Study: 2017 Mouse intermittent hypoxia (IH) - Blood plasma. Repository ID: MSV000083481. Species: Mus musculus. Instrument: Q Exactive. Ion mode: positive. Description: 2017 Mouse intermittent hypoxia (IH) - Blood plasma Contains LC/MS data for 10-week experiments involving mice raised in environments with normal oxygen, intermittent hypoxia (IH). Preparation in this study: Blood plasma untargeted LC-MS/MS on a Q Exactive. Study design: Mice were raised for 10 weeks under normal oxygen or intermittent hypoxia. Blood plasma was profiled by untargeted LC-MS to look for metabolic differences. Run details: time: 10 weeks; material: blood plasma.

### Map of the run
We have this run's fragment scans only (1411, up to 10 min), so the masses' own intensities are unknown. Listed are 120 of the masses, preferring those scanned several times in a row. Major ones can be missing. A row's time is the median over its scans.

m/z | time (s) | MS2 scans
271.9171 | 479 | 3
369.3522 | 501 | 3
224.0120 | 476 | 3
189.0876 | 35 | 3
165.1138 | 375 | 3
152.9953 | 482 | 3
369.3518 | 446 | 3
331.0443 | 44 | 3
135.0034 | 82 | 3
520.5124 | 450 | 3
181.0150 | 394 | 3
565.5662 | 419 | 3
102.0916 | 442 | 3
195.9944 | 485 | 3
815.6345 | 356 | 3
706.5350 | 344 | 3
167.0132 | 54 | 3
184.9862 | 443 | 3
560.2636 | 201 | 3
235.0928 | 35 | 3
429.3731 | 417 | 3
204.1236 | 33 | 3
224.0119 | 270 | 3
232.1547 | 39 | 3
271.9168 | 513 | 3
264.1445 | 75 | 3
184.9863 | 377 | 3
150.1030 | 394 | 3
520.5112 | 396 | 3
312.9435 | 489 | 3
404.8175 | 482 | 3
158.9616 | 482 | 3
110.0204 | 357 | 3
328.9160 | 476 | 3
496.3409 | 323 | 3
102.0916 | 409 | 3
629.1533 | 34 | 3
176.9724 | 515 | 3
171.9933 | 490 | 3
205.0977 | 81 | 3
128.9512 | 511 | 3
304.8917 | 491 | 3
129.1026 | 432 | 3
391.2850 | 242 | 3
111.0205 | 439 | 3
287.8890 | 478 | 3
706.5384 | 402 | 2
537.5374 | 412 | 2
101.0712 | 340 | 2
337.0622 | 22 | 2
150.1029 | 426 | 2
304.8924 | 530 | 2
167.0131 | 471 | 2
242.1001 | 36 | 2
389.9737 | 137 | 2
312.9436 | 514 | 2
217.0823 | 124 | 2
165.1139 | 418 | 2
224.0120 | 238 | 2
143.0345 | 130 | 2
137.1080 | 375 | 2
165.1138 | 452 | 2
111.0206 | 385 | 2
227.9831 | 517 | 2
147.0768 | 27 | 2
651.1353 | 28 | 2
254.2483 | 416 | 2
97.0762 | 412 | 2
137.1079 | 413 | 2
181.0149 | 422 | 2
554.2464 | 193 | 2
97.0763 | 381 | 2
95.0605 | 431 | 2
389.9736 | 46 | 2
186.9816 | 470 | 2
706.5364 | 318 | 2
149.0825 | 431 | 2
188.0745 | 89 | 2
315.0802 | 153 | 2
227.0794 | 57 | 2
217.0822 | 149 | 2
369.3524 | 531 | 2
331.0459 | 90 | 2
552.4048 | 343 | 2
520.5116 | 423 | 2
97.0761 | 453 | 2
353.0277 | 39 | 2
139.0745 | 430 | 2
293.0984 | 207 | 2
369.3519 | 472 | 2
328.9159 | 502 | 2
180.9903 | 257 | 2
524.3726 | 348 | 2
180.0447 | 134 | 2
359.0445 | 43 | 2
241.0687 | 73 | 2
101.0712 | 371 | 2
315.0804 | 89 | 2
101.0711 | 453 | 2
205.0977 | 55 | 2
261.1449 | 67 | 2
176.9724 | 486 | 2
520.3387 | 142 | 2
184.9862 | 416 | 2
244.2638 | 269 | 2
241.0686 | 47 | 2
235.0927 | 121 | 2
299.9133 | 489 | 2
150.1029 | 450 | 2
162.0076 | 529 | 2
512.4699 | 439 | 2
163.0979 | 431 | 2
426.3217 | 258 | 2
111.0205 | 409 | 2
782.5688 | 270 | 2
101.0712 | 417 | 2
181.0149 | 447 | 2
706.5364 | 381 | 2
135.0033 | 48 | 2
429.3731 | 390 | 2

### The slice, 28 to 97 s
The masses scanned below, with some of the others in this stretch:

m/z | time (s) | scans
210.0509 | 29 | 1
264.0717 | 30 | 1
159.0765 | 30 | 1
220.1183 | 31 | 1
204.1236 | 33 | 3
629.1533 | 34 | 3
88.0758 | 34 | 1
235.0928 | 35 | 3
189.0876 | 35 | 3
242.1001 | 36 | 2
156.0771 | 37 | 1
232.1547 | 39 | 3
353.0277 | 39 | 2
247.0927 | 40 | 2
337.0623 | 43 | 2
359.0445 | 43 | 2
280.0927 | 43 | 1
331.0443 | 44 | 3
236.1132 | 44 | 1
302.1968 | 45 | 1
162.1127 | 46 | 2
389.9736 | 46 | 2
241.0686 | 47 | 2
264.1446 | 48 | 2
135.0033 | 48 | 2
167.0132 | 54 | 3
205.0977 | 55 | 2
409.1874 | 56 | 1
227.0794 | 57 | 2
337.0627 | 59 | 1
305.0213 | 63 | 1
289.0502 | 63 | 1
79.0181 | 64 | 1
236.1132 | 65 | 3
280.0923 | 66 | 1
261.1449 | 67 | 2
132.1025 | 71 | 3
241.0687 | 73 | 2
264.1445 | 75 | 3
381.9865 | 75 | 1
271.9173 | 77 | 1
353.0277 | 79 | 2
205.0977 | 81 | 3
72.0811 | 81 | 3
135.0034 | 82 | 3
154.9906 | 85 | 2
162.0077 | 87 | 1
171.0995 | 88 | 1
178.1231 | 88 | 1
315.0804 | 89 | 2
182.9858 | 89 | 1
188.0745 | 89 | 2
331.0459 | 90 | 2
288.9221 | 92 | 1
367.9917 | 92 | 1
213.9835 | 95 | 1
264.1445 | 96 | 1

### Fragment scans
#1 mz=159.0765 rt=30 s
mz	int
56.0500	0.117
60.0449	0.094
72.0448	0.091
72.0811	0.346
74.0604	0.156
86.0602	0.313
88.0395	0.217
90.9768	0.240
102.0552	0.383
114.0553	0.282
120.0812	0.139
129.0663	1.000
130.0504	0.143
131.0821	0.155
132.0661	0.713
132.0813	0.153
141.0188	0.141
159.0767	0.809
Composition C6H11N2O3+; not identified further. Estimated probability 0.97. Class: Carboxylic acids and derivatives.
Chance of each structure for C6H10N2O3 [M+H]+: 2-[cyanomethyl(2-hydroxyethyl)amino]acetic acid, N#CCN(CCO)CC(=O)O (0.19); not listed (0.81)
Assigned peaks: 56.0500 C3H6N+; 60.0449 C2H6NO+; 72.0448 C3H6NO+; 72.0811 C4H10N+; 74.0604 C3H8NO+; 86.0602 C4H8NO+; 88.0395 C3H6NO2+; 102.0552 C4H8NO2+; 114.0553 C5H8NO2+; 129.0663 C5H9N2O2+; 130.0504 C5H8NO3+; 131.0821 C5H11N2O2+; 132.0661 C5H10NO3+; 159.0767 precursor

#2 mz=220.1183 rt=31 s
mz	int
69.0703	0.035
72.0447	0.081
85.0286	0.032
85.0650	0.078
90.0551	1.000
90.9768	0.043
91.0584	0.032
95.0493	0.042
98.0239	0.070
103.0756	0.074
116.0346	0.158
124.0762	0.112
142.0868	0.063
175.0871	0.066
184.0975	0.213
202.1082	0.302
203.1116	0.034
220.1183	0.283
[M+H]+, C9H17NO5, CC(C)(CO)C(O)C(=O)NCCC(=O)O, pantothenic acid [level 2].
Assigned peaks: 69.0703 C5H9+; 72.0447 C3H6NO+; 85.0650 C5H9O+; 90.0551 C3H8NO2+; 95.0493 C6H7O+; 98.0239 C4H4NO2+; 103.0756 C5H11O2+ from *C(O)C(C)(C)CO; 116.0346 C4H6NO3+ from *C(=O)NCCC(=O)O; 124.0762 C7H10NO+; 142.0868 C7H12NO2+; 184.0975 C9H14NO3+; 202.1082 C9H16NO4+; 220.1183 precursor

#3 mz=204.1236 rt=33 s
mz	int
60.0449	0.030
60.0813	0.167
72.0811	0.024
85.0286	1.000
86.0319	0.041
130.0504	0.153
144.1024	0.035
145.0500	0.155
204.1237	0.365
[M]+ of Acetylcarnitine (C9H18NO4); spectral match. CC(=O)OC(CC(=O)O)C[N+](C)(C)C Shorthand CAR 2:0.
Assigned peaks: 60.0813 C3H10N+ protonated trimethylamine; 85.0286 C4H5O2+ acylcarnitine marker; 144.1024 C7H14NO2+; 145.0500 C6H9O4+ from *CC(CC(=O)O)OC(C)=O; 204.1237 precursor

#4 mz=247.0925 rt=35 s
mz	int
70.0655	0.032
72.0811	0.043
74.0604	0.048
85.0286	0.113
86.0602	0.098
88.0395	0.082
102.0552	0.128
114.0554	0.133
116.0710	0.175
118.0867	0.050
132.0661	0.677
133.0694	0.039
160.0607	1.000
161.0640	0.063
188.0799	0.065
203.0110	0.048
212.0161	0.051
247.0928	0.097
Composition C9H15N2O6+; not identified further. Estimated probability 1.00.
Chance of each structure: O=C(O)CN(CO)CCN(CC(=O)O)CC(=O)O as [M+H-H2O]+ (0.17); C=[N+](CCN(CC(=O)O)CC(=O)O)CC(=O)O as [M]+ (0.06); not listed (0.77)
Assigned peaks: 72.0811 C4H10N+; 74.0604 C3H8NO+; 85.0286 C4H5O2+; 86.0602 C4H8NO+; 88.0395 C3H6NO2+; 102.0552 C4H8NO2+; 114.0554 C5H8NO2+; 116.0710 C5H10NO2+; 118.0867 C5H12NO2+; 132.0661 C5H10NO3+; 160.0607 C6H10NO4+; 247.0928 precursor

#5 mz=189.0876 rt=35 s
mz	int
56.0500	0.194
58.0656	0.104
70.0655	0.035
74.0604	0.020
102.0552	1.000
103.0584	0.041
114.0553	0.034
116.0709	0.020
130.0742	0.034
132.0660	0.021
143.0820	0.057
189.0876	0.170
Composition C7H13N2O4+; not identified further. May be an in-source fragment. Estimated probability 1.00.
Assigned peaks: 56.0500 C3H6N+; 58.0656 C3H8N+; 102.0552 C4H8NO2+; 143.0820 C6H11N2O2+; 189.0876 precursor

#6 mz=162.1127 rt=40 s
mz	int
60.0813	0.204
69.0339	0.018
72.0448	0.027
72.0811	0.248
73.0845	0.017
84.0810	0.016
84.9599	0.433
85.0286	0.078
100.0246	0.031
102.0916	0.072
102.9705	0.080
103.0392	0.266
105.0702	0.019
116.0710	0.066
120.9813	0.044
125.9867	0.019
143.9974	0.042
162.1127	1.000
Composition C7H16NO3+; not identified further. Estimated probability 0.98.
Assigned peaks: 60.0813 C3H10N+; 69.0339 C4H5O+; 72.0448 C3H6NO+; 72.0811 C4H10N+; 85.0286 C4H5O2+; 102.0916 C5H12NO+; 103.0392 C4H7O3+; 116.0710 C5H10NO2+; 162.1127 precursor

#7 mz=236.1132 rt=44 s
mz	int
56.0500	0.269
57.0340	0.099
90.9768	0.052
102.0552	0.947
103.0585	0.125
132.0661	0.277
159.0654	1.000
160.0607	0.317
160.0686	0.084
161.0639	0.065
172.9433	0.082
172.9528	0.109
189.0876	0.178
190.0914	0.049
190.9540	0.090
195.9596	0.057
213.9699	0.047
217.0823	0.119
Composition C9H18NO6+; not identified further. Estimated probability 1.00.
Assigned peaks: 57.0340 C3H5O+; 159.0654 C7H11O4+; 160.0607 C6H10NO4+

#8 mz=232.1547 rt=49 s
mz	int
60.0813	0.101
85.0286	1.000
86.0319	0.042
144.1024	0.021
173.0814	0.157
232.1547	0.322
Lipid CAR 4:0 (C11H21NO4, [M+H]+), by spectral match.
Assigned peaks: 60.0813 C3H10N+; 85.0286 C4H5O2+; 144.1024 C7H14NO2+; 173.0814 C8H13O4+; 232.1547 precursor

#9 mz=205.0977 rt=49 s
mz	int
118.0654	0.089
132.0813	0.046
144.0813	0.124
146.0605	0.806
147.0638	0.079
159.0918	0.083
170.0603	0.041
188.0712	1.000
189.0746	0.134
[M+H]+, C11H12N2O2, C(=O)(O)C(N)Cc1c[nH]c2ccccc12, Tryptophan [level 2] The isomer O=C(O)CNCc1c[nH]c2ccccc12 fits about as well.
Assigned peaks: 118.0654 C8H8N+; 132.0813 C9H10N+; 144.0813 C10H10N+; 146.0605 C9H8NO+; 159.0918 C10H11N2+; 170.0603 C11H8NO+; 188.0712 C11H10NO2+

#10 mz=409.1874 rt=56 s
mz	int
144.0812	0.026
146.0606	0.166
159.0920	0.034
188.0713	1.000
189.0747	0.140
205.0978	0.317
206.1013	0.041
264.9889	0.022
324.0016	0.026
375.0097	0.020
Elutes with scan 9, and the two masses fit one molecule, C11H12N2O2, as [M+H]+ there and [2M+H]+ here. So this ion is probably C22H25N4O4+.
Assigned peaks: 146.0606 C9H8NO+; 188.0713 C11H10NO2+; 205.0978 C11H13N2O2+

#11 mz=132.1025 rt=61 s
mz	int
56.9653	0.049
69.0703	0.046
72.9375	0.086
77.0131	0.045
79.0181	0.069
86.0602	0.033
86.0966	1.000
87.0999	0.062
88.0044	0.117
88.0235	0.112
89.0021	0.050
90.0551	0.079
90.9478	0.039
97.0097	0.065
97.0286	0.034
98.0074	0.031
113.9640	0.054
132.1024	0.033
Ion C6H14NO2+, likely [M+H]+ of C6H13NO2; structure open. Estimated probability 0.94. Class: Carboxylic acids and derivatives.
Chance of each structure for C6H13NO2 [M+H]+: Leucine, CC(C)CC(N)C(=O)O (0.24); Isoleucine, CCC(C)C(N)C(=O)O (0.08); Norleucine, CCCCC(N)C(=O)O (0.03); not listed (0.65)
Assigned peaks: 69.0703 C5H9+; 86.0966 C5H12N+; 90.0551 C3H8NO2+; 132.1024 precursor

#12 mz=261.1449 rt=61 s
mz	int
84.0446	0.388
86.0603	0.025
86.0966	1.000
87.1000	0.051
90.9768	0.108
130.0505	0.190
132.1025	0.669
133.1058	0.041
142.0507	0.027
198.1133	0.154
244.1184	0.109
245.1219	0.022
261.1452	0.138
Neutral formula C11H20N2O5 ([M+H]+); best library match gamma-Glutamylleucine, SMILES CC(C)CC(N=C(O)CCC(N)C(=O)O)C(=O)O. Isomers are not excluded.
Assigned peaks: 84.0446 C4H6NO+; 86.0603 C4H8NO+; 86.0966 C5H12N+; 130.0505 C5H8NO3+; 132.1025 C6H14NO2+; 142.0507 C6H8NO3+; 198.1133 C10H16NO3+; 244.1184 C11H18NO5+; 261.1452 precursor

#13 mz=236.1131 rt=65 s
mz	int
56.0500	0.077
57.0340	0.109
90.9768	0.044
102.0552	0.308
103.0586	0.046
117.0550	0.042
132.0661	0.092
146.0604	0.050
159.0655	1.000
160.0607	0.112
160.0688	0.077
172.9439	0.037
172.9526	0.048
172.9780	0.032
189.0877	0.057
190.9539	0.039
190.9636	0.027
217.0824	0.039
Composition C9H18NO6+; not identified further. Estimated probability 1.00.
Assigned peaks: 57.0340 C3H5O+; 117.0550 C5H9O3+; 159.0655 C7H11O4+; 160.0607 C6H10NO4+

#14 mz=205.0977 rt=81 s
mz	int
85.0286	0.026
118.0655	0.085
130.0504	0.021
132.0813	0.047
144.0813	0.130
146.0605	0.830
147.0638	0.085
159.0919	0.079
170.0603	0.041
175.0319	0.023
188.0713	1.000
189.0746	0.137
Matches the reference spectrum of Tryptophan. Formula C11H12N2O2, ion [M+H]+, structure O=C(O)C(N)Cc1c[nH]c2ccccc12. Ambiguous: O=C(O)CNCc1c[nH]c2ccccc12 fits too.
Assigned peaks: 118.0655 C8H8N+; 132.0813 C9H10N+; 144.0813 C10H10N+; 146.0605 C9H8NO+; 159.0919 C10H11N2+; 170.0603 C11H8NO+; 188.0713 C11H10NO2+

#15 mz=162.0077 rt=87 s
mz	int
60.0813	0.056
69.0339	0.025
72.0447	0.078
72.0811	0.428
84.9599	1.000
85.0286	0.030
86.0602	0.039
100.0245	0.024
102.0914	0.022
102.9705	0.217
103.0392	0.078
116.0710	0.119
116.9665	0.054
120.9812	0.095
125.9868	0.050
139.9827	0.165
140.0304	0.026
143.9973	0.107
Reads as inorganic or metal-containing ion. Estimated probability 0.80.

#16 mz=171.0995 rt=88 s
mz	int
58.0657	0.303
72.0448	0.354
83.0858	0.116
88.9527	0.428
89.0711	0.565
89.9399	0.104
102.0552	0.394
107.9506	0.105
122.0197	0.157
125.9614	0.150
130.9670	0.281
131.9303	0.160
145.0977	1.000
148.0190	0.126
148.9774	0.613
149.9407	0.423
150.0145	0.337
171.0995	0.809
Best ion formula, uncertain: C7H16NaO3+. This ion alone may not settle the call. Some main peaks are unassigned, so the spectrum may be mixed.

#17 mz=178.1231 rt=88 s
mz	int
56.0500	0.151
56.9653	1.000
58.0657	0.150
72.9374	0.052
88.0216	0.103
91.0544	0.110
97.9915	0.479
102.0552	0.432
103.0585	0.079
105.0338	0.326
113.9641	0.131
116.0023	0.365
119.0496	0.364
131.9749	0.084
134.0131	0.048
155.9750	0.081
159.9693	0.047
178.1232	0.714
Best ion formula, uncertain: C11H16NO+. The call may need more than this one scan. Some main peaks are unassigned, so the spectrum may be mixed.

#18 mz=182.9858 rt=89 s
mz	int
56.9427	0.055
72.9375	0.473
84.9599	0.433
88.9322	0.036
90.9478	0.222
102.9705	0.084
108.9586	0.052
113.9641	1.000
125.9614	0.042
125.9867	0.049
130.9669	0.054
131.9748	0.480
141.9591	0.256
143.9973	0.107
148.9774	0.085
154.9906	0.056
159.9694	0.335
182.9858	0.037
Reads as inorganic or metal-containing ion. Estimated probability 0.80.

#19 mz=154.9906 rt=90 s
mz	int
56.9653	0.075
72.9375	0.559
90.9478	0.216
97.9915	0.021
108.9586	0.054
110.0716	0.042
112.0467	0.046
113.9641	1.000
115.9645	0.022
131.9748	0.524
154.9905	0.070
Reads as inorganic or metal-containing ion. Estimated probability 0.80.

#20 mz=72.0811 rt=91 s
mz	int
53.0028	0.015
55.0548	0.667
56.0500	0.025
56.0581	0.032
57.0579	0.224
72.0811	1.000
Ion C4H10N+, likely [M+H]+ of C4H9N; structure open. Estimated probability 0.86.
Assigned peaks: 55.0548 C4H7+; 72.0811 precursor

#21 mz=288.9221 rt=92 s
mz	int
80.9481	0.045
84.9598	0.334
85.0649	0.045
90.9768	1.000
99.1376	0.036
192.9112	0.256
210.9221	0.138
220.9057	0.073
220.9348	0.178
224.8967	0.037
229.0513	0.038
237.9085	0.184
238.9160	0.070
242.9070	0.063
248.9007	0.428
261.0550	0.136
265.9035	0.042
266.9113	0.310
Reads as inorganic or metal-containing ion. Estimated probability 0.80.

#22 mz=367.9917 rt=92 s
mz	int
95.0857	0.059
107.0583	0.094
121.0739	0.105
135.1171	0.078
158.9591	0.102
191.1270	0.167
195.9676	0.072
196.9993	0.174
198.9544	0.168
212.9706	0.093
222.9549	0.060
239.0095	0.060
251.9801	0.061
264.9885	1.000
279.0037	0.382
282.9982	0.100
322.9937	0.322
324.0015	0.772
Reads as metal adduct ion. A better scan would help confirm this. Estimated probability 0.77.

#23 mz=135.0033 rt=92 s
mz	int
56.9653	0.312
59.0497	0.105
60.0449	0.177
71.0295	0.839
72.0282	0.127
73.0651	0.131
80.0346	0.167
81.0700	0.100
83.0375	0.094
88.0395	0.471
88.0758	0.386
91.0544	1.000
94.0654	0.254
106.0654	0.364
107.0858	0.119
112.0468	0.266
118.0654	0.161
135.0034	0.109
Composition C2H3N2O5+; not identified further. May be an in-source fragment. Some main peaks are unassigned, so the spectrum may be mixed.

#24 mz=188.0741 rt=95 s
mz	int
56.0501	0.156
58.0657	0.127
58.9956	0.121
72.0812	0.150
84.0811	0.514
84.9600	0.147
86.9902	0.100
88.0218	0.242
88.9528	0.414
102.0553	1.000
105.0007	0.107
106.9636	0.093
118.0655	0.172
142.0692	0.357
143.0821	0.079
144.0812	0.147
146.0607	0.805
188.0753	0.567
Ion C8H14NO2S+, likely [M+H]+ of C8H13NO2S; structure open. Estimated probability 0.83. Class: Carboxylic acids and derivatives.
Chance of each structure for C8H13NO2S [M+H]+: CCCCC1=NC(C(=O)O)CS1 (in silico) (0.14); CC(C)CC1=NC(C(=O)O)CS1 (0.12); 2-butan-2-yl-4,5-dihydro-1,3-thiazole-4-carboxylic acid, CCC(C)C1=NC(C(=O)O)CS1 (0.09); not listed (0.65)
Assigned peaks: 56.0501 C3H6N+; 58.0657 C3H8N+; 58.9956 C2H3S+; 72.0812 C4H10N+; 84.0811 C5H10N+; 86.9902 C3H3OS+; 88.0218 C3H6NS+; 102.0553 C4H8NO2+; 105.0007 C3H5O2S+; 118.0655 C8H8N+; 142.0692 C7H12NS+; 188.0753 precursor

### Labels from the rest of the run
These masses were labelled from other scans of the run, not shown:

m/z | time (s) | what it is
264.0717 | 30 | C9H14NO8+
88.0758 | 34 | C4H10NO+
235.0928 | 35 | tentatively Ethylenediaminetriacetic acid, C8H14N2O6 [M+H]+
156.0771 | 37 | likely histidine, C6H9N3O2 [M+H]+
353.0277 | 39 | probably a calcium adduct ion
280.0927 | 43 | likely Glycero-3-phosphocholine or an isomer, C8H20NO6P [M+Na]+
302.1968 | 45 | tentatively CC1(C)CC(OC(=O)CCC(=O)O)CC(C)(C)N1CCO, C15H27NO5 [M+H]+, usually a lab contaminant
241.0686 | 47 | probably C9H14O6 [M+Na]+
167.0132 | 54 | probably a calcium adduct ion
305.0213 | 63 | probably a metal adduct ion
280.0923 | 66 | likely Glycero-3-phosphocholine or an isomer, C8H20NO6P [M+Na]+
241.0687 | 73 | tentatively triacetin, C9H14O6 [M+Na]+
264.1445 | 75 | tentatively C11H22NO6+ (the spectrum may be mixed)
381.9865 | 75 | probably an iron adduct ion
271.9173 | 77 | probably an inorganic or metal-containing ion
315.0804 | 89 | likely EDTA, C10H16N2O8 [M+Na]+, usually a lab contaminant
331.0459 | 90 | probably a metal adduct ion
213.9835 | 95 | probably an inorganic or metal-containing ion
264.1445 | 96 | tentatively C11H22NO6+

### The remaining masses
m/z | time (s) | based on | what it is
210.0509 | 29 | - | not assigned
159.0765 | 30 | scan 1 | C6H11N2O3+
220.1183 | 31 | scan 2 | putatively pantothenic acid, C9H17NO5 [M+H]+
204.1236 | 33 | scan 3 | putatively Acetylcarnitine, C9H18NO4 [M]+
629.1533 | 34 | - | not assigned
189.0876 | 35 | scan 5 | C7H13N2O4+
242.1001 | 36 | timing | probably [M+Na]+ of the molecule that gives 220.1183 (putatively pantothenic acid)
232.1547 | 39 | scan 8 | putatively CAR 4:0, C11H21NO4 [M+H]+
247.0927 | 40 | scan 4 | C9H15N2O6+
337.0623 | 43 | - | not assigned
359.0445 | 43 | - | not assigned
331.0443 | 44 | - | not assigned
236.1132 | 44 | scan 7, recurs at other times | C9H18NO6+ (perhaps background, or a peak's tail)
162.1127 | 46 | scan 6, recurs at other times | C7H16NO3+ (perhaps background, or a peak's tail)
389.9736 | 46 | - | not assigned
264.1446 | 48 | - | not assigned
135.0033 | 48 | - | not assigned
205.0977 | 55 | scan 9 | putatively Tryptophan or an isomer, C11H12N2O2 [M+H]+
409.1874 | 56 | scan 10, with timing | probably [2M+H]+ of the molecule that gives 205.0977 (putatively Tryptophan or an isomer)
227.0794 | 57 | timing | probably [M+Na]+ of the molecule that gives 205.0977 (putatively Tryptophan or an isomer)
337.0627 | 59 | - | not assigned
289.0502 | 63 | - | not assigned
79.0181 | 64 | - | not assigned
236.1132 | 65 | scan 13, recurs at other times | C9H18NO6+ (perhaps background, or a peak's tail)
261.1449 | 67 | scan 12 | putatively gamma-Glutamylleucine or an isomer, C11H20N2O5 [M+H]+
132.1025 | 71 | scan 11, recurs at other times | probably C6H13NO2 [M+H]+ (perhaps background, or a peak's tail)
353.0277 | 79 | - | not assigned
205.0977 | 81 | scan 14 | putatively Tryptophan or an isomer, C11H12N2O2 [M+H]+
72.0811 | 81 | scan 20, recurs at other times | probably C4H9N [M+H]+ (perhaps background, or a peak's tail)
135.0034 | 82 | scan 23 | probably C2H3N2O5+ (the spectrum may be mixed)
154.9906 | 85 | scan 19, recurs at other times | probably an inorganic or metal-containing ion (perhaps background, or a peak's tail)
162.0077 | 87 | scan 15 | probably an inorganic or metal-containing ion
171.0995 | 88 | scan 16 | tentatively C7H16NaO3+ (the spectrum may be mixed)
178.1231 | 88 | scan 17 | tentatively C11H16NO+ (the spectrum may be mixed)
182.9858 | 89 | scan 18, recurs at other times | probably an inorganic or metal-containing ion (perhaps background, or a peak's tail)
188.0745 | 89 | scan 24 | probably C8H13NO2S [M+H]+
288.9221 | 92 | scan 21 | probably an inorganic or metal-containing ion
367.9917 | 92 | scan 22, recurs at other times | probably a metal adduct ion (perhaps background, or a peak's tail)

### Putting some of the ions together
- At 31 s, 2 masses probably come from one molecule, putatively pantothenic acid (C9H17NO5): 220.1183 [M+H]+ and 242.1001 [M+Na]+.
- At 55 s, 3 masses probably come from one molecule, putatively Tryptophan or an isomer (C11H12N2O2): 205.0977 [M+H]+, 227.0794 [M+Na]+ and 409.1874 [2M+H]+.